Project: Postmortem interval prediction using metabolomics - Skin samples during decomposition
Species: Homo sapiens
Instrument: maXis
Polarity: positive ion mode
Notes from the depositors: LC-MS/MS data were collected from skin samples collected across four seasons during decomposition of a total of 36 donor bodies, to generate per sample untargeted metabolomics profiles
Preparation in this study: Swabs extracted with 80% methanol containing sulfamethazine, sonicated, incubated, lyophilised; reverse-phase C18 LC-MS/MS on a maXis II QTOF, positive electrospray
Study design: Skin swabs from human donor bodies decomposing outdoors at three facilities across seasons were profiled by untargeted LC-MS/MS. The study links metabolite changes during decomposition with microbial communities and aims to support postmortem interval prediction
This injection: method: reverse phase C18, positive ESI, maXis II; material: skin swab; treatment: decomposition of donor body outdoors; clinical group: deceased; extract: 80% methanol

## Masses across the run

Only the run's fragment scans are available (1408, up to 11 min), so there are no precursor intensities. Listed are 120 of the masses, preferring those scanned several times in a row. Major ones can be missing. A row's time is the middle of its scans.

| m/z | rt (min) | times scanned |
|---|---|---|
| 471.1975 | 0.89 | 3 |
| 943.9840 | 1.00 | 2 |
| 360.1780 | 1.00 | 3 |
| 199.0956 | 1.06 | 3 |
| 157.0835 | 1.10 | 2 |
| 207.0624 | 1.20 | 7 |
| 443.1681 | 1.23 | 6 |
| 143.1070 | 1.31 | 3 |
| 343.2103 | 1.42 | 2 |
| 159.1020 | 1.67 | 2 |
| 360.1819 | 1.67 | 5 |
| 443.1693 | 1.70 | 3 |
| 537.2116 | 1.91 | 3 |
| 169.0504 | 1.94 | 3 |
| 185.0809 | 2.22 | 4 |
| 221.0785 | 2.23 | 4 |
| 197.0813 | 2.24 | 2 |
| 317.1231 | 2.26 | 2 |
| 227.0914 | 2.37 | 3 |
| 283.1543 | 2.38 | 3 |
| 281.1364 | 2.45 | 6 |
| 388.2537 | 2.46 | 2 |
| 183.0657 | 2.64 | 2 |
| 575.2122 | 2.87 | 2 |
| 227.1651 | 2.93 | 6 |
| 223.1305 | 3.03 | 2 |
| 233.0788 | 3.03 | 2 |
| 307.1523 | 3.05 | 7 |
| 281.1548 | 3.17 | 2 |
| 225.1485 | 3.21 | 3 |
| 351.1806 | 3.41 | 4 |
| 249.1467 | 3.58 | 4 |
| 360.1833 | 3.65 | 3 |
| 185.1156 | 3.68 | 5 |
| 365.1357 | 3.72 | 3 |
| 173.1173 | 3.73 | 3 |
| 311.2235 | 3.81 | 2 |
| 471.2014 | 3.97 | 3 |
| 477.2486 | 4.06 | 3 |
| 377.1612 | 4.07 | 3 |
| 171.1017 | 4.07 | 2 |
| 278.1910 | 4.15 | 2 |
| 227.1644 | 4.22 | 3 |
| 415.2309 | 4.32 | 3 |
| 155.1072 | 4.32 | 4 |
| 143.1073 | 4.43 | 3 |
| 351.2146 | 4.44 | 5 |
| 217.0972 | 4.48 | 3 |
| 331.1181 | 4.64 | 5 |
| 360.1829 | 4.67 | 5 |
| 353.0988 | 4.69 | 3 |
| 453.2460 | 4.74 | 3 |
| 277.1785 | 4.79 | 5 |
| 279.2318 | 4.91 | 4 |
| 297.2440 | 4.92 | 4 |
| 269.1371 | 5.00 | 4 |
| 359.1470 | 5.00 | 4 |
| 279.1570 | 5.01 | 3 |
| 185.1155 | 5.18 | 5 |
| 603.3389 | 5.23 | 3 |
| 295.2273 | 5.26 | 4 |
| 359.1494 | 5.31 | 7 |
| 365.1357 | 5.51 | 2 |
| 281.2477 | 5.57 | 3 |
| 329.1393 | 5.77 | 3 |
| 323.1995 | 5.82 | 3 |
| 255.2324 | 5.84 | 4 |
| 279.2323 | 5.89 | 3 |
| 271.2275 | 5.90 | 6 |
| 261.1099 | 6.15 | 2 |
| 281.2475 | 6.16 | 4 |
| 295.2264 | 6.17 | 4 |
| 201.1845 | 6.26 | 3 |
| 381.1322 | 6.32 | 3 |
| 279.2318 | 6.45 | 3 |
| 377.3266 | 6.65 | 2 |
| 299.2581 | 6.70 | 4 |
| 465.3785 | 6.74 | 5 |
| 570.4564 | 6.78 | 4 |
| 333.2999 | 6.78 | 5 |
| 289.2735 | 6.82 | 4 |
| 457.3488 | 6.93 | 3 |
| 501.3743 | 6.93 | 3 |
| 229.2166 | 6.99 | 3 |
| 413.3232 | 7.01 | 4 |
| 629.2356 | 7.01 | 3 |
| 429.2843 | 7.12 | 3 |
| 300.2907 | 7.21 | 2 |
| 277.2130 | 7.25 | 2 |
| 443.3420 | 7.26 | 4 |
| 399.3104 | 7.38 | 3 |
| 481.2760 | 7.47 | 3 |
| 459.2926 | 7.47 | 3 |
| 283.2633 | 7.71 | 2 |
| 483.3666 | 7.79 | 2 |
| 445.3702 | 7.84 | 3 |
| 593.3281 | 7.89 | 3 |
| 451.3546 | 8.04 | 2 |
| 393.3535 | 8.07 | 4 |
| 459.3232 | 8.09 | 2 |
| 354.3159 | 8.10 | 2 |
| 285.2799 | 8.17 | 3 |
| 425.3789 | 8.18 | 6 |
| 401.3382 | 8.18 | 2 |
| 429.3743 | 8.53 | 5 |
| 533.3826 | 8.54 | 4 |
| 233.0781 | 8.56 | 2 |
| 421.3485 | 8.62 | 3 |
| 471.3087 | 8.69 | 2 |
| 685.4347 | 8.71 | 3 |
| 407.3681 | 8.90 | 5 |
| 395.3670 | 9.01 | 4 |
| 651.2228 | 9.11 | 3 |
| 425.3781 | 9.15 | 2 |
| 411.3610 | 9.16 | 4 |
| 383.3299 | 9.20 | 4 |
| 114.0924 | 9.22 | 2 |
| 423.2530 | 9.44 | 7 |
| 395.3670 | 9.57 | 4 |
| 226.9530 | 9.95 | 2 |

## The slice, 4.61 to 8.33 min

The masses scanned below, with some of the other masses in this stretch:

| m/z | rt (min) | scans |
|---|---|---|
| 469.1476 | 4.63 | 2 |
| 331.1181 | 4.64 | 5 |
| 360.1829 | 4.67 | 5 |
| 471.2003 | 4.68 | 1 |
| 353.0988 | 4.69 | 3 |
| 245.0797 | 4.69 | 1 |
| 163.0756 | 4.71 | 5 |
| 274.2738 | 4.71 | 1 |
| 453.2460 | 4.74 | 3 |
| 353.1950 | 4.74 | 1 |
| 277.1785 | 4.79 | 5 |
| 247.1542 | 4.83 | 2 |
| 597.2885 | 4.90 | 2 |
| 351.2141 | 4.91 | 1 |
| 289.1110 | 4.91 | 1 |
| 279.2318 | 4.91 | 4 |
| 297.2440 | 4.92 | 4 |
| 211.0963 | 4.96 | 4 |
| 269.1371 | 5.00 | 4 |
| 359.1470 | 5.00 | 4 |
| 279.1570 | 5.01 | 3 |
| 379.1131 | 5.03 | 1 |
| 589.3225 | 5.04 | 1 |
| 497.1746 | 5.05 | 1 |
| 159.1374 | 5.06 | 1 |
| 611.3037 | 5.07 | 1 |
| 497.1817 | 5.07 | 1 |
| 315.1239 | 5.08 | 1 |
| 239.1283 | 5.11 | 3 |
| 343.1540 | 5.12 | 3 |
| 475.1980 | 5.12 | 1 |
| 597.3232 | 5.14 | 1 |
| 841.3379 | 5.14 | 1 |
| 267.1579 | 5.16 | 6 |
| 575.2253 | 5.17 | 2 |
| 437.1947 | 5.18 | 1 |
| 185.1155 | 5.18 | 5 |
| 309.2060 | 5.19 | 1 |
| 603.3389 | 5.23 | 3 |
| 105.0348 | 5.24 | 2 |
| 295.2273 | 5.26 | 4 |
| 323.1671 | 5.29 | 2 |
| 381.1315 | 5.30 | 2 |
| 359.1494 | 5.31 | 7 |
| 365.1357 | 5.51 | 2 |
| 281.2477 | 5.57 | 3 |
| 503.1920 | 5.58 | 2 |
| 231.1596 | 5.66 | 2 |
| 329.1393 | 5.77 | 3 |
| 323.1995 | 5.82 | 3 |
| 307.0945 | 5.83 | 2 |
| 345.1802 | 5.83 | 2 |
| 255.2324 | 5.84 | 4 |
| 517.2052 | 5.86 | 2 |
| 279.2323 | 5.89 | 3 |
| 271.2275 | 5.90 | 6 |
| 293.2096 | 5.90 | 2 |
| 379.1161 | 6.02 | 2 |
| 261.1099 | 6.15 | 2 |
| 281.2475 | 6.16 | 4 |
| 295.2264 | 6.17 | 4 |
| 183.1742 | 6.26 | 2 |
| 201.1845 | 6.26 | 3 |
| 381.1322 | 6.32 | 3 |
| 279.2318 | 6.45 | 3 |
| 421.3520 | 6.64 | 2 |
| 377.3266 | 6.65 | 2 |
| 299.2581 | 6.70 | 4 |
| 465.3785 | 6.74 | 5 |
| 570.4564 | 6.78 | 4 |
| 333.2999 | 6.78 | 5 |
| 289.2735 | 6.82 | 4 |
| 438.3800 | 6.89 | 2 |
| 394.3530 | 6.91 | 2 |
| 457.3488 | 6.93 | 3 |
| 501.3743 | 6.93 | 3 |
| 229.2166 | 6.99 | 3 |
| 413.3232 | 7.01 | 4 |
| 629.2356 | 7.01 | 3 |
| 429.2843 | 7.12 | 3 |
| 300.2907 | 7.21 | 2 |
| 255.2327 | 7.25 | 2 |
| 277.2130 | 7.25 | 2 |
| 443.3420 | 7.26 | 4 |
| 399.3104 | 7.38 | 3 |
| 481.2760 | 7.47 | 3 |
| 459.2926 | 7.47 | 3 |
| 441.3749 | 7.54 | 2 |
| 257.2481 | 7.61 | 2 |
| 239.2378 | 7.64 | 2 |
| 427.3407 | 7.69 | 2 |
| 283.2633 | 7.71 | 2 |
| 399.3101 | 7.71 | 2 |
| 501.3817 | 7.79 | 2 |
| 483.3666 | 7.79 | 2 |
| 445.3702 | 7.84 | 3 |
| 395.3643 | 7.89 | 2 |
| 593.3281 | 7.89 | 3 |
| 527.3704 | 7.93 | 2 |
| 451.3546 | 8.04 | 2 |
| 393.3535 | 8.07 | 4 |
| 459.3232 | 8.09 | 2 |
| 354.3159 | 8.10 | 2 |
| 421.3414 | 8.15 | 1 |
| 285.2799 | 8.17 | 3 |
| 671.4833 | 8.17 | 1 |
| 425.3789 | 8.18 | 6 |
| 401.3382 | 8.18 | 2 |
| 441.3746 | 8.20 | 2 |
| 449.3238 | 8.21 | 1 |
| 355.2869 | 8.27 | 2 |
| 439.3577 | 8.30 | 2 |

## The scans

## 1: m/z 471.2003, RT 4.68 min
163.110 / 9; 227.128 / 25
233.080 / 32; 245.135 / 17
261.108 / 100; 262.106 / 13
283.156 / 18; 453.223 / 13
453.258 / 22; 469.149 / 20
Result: C24H32NaO8+; most likely C24H32O8 as [M+Na]+. No structure assigned. A better scan would help confirm this. Confidence 0.74.

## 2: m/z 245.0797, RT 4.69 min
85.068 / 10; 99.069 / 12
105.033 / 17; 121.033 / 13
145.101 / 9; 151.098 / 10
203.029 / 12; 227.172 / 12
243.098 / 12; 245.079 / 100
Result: The ion is C12H14NaO4+. Another ion of the same compound would help confirm this.

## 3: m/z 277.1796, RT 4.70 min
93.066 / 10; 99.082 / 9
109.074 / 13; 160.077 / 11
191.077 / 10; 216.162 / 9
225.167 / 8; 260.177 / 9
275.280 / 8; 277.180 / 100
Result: Ion formula probably C15H26NaO3+. A better scan would help confirm this.

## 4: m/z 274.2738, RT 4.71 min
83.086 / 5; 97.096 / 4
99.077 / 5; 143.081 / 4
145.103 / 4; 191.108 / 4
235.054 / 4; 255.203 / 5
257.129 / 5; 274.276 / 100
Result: Ion formula probably C16H36NO2+. A better scan would help confirm this.

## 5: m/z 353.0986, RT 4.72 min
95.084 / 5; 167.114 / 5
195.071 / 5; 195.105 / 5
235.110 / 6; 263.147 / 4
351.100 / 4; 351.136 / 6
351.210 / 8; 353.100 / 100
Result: The ion is C18H18NaO6+. Another ion of the same compound would help confirm this.

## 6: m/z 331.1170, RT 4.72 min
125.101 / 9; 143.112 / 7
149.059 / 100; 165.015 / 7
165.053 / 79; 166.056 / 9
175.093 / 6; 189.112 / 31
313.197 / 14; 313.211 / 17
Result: The ion is C18H19O6+. A better scan would help confirm this.

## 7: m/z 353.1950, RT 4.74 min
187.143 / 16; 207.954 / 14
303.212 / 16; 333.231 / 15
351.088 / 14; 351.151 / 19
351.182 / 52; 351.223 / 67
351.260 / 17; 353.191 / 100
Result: Ion formula probably C17H30NaO6+. Another ion of the same compound would help confirm this. Much of the strong signal is not assigned to this ion.

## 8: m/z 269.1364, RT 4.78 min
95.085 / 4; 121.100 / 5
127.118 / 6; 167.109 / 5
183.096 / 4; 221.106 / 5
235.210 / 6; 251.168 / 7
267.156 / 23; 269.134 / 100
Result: The ion is C12H22NaO5+. Another ion of the same compound would help confirm this.

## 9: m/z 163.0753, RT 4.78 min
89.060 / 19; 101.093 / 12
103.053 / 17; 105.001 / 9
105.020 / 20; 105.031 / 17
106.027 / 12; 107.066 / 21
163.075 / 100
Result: Ion formula probably C10H11O2+.

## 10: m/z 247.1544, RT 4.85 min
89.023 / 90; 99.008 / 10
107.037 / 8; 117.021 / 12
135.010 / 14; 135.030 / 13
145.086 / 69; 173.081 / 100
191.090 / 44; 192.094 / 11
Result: [M+H]+ of C12H22O5, probably dibutyl (s)-malate, CCCCOC(=O)CC(O)C(=O)OCCCC. Confidence 0.72.
Chance of each structure for C12H22O5 [M+H]+: 0.72 dibutyl (s)-malate, CCCCOC(=O)CC(O)C(=O)OCCCC; 0.28 not listed

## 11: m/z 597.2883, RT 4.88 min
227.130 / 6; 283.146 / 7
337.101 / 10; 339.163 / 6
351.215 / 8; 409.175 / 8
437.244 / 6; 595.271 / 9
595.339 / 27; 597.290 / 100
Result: The ion is C28H46NaO12+. Another ion of the same compound would help confirm this.

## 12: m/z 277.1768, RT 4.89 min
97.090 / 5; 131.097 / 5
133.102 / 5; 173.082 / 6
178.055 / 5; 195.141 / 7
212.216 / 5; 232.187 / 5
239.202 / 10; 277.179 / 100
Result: Ion formula probably C15H26NaO3+. A better scan would help confirm this.

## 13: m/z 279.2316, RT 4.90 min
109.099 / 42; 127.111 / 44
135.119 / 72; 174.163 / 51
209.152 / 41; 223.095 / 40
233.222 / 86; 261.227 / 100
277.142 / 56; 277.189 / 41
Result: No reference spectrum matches. Formula: undetermined.

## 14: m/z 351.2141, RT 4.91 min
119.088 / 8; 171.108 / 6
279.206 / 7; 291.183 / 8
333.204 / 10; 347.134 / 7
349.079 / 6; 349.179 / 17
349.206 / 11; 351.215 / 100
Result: Ion formula probably C20H31O5+. A better scan would help confirm this.

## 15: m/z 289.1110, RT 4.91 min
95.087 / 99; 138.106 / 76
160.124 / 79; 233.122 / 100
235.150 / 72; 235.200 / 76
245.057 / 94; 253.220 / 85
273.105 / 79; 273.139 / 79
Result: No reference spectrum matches. Formula: undetermined. By mass alone: 95.087 C7H11+.

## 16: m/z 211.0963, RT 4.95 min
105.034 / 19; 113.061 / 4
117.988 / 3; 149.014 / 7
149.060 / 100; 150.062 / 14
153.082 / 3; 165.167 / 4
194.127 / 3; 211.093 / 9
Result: [M+H]+ of C11H14O4, probably 2-(2-Hydroxyethoxy)ethyl benzoate, O=C(OCCOCCO)c1ccccc1. Confidence 0.76. Class: Benzene and substituted derivatives. A better scan would help confirm this.
Chance of each structure for C11H14O4 [M+H]+: 0.76 2-(2-Hydroxyethoxy)ethyl benzoate, O=C(OCCOCCO)c1ccccc1; 0.24 not listed

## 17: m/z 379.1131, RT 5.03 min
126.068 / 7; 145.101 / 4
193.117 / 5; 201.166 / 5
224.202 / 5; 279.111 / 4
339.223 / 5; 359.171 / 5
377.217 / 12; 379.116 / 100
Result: Ion formula probably C20H20NaO6+. Another ion of the same compound would help confirm this.

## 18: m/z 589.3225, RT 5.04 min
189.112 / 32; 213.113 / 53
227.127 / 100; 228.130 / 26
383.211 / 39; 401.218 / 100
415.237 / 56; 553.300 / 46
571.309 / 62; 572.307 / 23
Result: Ion formula probably C29H49O12+.

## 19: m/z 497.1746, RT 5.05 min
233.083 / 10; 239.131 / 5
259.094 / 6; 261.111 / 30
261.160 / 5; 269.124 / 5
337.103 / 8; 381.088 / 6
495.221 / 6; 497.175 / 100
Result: C25H30NaO9+; most likely C25H30O9 as [M+Na]+. No structure assigned. Confidence 0.83. Class: Benzene and substituted derivatives. A better scan would help confirm this.

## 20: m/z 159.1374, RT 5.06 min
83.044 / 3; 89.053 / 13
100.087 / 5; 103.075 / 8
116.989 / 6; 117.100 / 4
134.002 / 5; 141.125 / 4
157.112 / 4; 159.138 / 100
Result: Ion formula probably C9H19O2+.

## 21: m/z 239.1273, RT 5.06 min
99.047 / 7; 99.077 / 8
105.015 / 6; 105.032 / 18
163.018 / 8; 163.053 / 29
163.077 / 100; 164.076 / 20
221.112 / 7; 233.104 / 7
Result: C13H19O4+; most likely C13H18O4 as [M+H]+. No structure assigned. Confidence 0.92. Class: Benzene and substituted derivatives. A better scan would help confirm this.
Chance of each structure for C13H18O4 [M+H]+: 0.17 1-(2-hydroxypropoxy)propan-2-yl benzoate, CC(O)COCC(C)OC(=O)c1ccccc1; 0.08 1-(1-hydroxypropan-2-yloxy)propan-2-yl benzoate, CC(CO)OCC(C)OC(=O)c1ccccc1; 0.08 2-(2-hydroxypropoxy)propyl benzoate, CC(O)COC(C)COC(=O)c1ccccc1; 0.05 3-(3-hydroxypropoxy)propyl benzoate, O=C(OCCCOCCCO)c1ccccc1; 0.04 2-(1-hydroxypropan-2-yloxy)propyl benzoate, CC(CO)OC(C)COC(=O)c1ccccc1; 0.58 not listed

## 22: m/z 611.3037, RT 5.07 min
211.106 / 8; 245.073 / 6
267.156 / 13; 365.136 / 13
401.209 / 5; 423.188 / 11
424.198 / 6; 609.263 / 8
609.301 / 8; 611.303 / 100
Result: The ion is C29H48NaO12+. Another ion of the same compound would help confirm this.

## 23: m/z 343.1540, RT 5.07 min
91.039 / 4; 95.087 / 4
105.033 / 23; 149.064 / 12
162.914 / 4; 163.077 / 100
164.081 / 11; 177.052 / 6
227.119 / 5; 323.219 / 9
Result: [M+H]+ of C20H22O5; probably Di(propylene glycol) dibenzoate, CC(COCC(C)OC(=O)c1ccccc1)OC(=O)c1ccccc1 or a near isomer. Confidence 0.74.
Chance of each structure for C20H22O5 [M+H]+: 0.43 Di(propylene glycol) dibenzoate, CC(COCC(C)OC(=O)c1ccccc1)OC(=O)c1ccccc1; 0.09 2-(2-benzoyloxypropoxy)propyl benzoate, CC(COC(=O)c1ccccc1)OCC(C)OC(=O)c1ccccc1; 0.06 3-(3-benzoyloxypropoxy)propyl benzoate, O=C(OCCCOCCCOC(=O)c1ccccc1)c1ccccc1; 0.42 not listed

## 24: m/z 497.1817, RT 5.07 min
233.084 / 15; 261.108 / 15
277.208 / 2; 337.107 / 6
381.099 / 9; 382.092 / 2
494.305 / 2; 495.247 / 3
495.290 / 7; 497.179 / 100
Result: Ion formula probably C25H30NaO9+. A better scan would help confirm this.

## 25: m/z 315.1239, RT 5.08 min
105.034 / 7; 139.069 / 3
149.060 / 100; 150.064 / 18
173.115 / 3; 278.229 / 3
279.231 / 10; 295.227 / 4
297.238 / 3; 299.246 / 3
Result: [M+H]+ of C18H18O5, probably Diethylene glycol dibenzoate, O=C(OCCOCCOC(=O)c1ccccc1)c1ccccc1. A better scan would help confirm this. Confidence 0.87.
Chance of each structure for C18H18O5 [M+H]+: 0.87 Diethylene glycol dibenzoate, O=C(OCCOCCOC(=O)c1ccccc1)c1ccccc1; 0.13 not listed

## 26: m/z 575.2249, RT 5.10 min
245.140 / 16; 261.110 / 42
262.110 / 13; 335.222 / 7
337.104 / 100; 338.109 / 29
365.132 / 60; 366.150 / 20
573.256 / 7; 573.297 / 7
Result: C31H36NaO9+; most likely C31H36O9 as [M+Na]+. No structure assigned. A better scan would help confirm this. Confidence 0.74.

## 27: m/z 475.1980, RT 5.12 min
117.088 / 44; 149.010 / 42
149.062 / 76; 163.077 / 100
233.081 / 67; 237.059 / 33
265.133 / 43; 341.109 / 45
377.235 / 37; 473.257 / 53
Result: Ion formula probably C25H31O9+. Another ion of the same compound would help confirm this. Much of the strong signal is not assigned to this ion.

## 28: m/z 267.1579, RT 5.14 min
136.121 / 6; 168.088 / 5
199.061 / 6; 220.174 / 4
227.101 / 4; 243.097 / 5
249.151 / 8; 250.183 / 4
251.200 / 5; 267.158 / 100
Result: Ion formula probably C15H23O4+. A better scan would help confirm this.

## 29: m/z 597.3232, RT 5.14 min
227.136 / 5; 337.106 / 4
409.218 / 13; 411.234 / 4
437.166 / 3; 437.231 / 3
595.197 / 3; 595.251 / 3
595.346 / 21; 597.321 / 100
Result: Ion formula probably C29H50NaO11+. Another ion of the same compound would help confirm this.

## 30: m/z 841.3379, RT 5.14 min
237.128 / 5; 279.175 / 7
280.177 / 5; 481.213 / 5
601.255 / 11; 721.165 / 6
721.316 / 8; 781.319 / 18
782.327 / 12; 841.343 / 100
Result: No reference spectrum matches. Formula: undetermined. Mass differences fit C2H4O2 to 781.319.

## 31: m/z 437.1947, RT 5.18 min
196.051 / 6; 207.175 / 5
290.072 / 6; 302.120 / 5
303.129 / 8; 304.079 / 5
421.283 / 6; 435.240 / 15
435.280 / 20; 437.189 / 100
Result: Ion formula probably C24H30NaO6+. Another ion of the same compound would help confirm this.

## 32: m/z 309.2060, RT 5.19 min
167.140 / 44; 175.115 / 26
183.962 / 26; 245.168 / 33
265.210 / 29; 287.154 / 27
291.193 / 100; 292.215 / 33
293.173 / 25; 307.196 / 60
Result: Ion formula probably C18H29O4+. A better scan would help confirm this. Much of the strong signal is not assigned to this ion.

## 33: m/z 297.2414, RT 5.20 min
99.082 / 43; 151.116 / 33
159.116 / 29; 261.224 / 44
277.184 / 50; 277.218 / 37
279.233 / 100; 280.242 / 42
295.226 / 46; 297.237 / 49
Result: Ion formula probably C18H33O3+. Much of the strong signal is not assigned to this ion.

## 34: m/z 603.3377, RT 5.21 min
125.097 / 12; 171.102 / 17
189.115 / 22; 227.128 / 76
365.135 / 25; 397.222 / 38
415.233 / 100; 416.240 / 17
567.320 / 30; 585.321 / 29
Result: Ion formula probably C30H51O12+.

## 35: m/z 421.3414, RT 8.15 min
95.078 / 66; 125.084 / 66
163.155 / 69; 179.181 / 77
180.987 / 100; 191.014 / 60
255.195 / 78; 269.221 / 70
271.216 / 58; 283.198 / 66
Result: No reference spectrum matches. Formula: undetermined. By mass alone: 163.155 C6H19N4O+.

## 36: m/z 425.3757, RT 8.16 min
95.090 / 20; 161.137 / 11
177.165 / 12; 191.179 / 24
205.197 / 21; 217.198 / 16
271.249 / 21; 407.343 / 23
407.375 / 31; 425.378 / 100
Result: The ion is C30H49O+.

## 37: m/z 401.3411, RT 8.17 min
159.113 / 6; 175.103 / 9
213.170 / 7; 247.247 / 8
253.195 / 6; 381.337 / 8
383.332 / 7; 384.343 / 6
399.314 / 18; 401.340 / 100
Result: Ion formula probably C27H45O2+.

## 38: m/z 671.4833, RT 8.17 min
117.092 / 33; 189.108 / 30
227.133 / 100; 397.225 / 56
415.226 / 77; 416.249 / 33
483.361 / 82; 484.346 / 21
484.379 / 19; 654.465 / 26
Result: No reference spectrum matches. Formula: undetermined.

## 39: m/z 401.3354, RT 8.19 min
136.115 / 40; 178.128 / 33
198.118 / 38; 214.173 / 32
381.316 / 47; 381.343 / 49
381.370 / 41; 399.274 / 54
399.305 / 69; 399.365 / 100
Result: Ion formula probably C27H45O2+. A better scan would help confirm this. Much of the strong signal is not assigned to this ion.

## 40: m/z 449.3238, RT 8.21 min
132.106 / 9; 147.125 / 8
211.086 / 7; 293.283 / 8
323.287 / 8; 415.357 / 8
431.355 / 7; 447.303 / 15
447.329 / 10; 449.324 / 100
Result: The ion is C25H46NaO5+. Another ion of the same compound would help confirm this.

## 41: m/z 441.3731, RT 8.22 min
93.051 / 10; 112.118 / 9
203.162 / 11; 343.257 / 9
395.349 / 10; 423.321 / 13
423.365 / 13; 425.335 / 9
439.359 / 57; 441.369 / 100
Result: Ion formula probably C30H49O2+.

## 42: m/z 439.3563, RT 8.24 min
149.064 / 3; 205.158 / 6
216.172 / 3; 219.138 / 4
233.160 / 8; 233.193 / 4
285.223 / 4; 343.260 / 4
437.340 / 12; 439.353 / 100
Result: Ion formula probably C30H47O2+.

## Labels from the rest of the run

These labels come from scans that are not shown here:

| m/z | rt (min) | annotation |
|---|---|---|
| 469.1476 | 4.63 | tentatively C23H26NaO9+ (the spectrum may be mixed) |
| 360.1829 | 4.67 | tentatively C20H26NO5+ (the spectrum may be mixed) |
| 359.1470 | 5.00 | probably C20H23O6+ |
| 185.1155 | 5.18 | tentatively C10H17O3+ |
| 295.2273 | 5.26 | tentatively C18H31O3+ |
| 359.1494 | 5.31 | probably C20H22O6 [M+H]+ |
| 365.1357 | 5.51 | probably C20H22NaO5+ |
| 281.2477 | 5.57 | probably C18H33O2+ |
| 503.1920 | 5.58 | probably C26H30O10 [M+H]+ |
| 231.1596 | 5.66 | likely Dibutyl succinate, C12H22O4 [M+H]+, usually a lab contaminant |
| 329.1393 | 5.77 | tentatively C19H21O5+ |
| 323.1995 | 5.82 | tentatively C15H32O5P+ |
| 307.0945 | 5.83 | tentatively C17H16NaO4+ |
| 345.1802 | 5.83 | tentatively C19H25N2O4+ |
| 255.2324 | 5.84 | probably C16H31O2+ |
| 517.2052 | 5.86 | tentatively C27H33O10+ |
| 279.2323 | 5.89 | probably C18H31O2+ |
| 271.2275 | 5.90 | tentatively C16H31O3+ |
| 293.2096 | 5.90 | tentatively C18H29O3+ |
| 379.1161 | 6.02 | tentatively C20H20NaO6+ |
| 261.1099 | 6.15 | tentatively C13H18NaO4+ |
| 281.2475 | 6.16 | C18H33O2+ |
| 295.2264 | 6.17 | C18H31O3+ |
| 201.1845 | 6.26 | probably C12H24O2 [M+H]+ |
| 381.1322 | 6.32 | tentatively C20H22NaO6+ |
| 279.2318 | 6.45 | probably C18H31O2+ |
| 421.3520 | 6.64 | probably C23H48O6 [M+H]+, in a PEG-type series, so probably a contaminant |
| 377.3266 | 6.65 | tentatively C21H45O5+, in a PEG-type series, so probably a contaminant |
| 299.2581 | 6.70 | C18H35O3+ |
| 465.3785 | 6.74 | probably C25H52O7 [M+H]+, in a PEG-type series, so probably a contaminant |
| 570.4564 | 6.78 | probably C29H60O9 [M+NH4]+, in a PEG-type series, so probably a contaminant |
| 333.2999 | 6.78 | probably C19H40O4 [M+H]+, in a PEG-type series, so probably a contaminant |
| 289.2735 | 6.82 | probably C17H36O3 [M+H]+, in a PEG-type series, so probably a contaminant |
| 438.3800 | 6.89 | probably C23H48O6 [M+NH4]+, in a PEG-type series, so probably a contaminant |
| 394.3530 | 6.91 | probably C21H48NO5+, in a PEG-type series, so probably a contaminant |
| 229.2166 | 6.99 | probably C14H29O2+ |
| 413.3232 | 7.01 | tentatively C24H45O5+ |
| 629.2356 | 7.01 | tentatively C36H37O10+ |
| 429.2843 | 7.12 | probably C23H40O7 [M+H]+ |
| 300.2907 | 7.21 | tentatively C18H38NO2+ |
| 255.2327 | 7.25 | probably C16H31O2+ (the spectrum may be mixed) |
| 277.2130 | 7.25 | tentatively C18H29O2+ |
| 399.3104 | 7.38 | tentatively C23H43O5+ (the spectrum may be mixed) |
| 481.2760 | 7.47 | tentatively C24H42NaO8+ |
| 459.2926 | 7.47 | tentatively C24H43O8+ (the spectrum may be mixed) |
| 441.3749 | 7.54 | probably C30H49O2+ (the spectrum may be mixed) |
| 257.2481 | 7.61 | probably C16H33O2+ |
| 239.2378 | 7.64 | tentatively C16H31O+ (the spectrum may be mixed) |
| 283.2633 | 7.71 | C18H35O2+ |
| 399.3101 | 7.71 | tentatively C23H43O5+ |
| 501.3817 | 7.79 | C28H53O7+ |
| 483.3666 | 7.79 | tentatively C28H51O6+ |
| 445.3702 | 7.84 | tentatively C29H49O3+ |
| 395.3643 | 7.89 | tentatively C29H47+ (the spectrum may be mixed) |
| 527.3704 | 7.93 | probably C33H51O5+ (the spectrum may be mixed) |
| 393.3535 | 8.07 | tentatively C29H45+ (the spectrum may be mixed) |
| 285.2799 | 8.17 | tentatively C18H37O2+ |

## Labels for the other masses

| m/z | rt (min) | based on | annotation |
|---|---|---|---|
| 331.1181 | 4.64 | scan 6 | probably C18H19O6+ |
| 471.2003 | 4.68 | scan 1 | probably C24H32O8 [M+Na]+ |
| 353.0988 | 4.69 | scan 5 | probably C18H18NaO6+ |
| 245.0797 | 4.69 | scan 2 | probably C12H14NaO4+ |
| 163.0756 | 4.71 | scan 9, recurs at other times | tentatively C10H11O2+ (perhaps background, or a peak's tail) |
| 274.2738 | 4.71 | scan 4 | tentatively C16H36NO2+ |
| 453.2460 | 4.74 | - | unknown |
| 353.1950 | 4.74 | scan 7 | tentatively C17H30NaO6+ (the spectrum may be mixed) |
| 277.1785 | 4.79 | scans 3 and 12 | tentatively C15H26NaO3+ |
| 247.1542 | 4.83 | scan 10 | likely dibutyl (s)-malate, C12H22O5 [M+H]+, usually a lab contaminant |
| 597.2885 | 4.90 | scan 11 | probably C28H46NaO12+ |
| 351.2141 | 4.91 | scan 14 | tentatively C20H31O5+ |
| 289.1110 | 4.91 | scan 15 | unknown |
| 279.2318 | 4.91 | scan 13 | unknown |
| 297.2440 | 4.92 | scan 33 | tentatively C18H33O3+ (the spectrum may be mixed) |
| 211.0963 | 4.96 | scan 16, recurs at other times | likely 2-(2-Hydroxyethoxy)ethyl benzoate, C11H14O4 [M+H]+, usually a lab contaminant (perhaps background, or a peak's tail) |
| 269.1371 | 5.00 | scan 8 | probably C12H22NaO5+ |
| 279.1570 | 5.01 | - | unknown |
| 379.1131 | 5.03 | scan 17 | tentatively C20H20NaO6+ |
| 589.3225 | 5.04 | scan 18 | tentatively C29H49O12+ |
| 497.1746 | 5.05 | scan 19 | probably C25H30O9 [M+Na]+ |
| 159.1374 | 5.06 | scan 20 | tentatively C9H19O2+ |
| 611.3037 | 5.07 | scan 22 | probably C29H48NaO12+ |
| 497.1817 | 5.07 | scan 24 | tentatively C25H30NaO9+ |
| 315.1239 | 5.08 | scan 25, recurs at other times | likely Diethylene glycol dibenzoate, C18H18O5 [M+H]+, usually a lab contaminant (perhaps background, or a peak's tail) |
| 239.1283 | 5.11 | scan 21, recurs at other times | probably C13H18O4 [M+H]+ (perhaps background, or a peak's tail) |
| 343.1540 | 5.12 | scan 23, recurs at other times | likely Di(propylene glycol) dibenzoate or an isomer, C20H22O5 [M+H]+, usually a lab contaminant (perhaps background, or a peak's tail) |
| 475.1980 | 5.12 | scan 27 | tentatively C25H31O9+ (the spectrum may be mixed) |
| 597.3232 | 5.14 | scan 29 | tentatively C29H50NaO11+ |
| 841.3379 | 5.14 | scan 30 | unknown |
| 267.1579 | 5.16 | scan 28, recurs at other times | tentatively C15H23O4+ (perhaps background, or a peak's tail) |
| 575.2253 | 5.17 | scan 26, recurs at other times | probably C31H36O9 [M+Na]+ (perhaps background, or a peak's tail) |
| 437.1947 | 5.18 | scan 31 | tentatively C24H30NaO6+ |
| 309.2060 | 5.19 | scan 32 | tentatively C18H29O4+ (the spectrum may be mixed) |
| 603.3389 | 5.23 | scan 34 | tentatively C30H51O12+ |
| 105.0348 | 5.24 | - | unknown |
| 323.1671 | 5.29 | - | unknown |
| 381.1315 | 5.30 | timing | probably [M+Na]+ of the molecule that gives 359.1494 (C20H22O6) |
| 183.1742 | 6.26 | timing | probably [M+H-H2O]+ of the molecule that gives 201.1845 (C12H24O2) |
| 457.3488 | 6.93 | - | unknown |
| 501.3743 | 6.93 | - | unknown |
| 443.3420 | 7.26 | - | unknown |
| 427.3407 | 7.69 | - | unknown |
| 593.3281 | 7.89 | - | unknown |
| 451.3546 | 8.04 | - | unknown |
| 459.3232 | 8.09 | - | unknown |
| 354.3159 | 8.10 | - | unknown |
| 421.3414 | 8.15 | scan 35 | unknown |
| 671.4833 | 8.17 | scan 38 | unknown |
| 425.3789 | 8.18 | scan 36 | probably C30H49O+ |
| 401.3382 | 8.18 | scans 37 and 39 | tentatively C27H45O2+ |
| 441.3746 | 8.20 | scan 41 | tentatively C30H49O2+ |
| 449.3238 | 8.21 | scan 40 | probably C25H46NaO5+ |
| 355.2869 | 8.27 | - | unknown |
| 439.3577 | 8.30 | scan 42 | tentatively C30H47O2+ |

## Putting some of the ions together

- At 5.31 min, 2 masses probably come from one molecule, C20H22O6: 359.1494 [M+H]+ and 381.1315 [M+Na]+.
- At 6.26 min, 2 masses probably come from one molecule, C12H24O2: 201.1845 [M+H]+ and 183.1742 [M+H-H2O]+.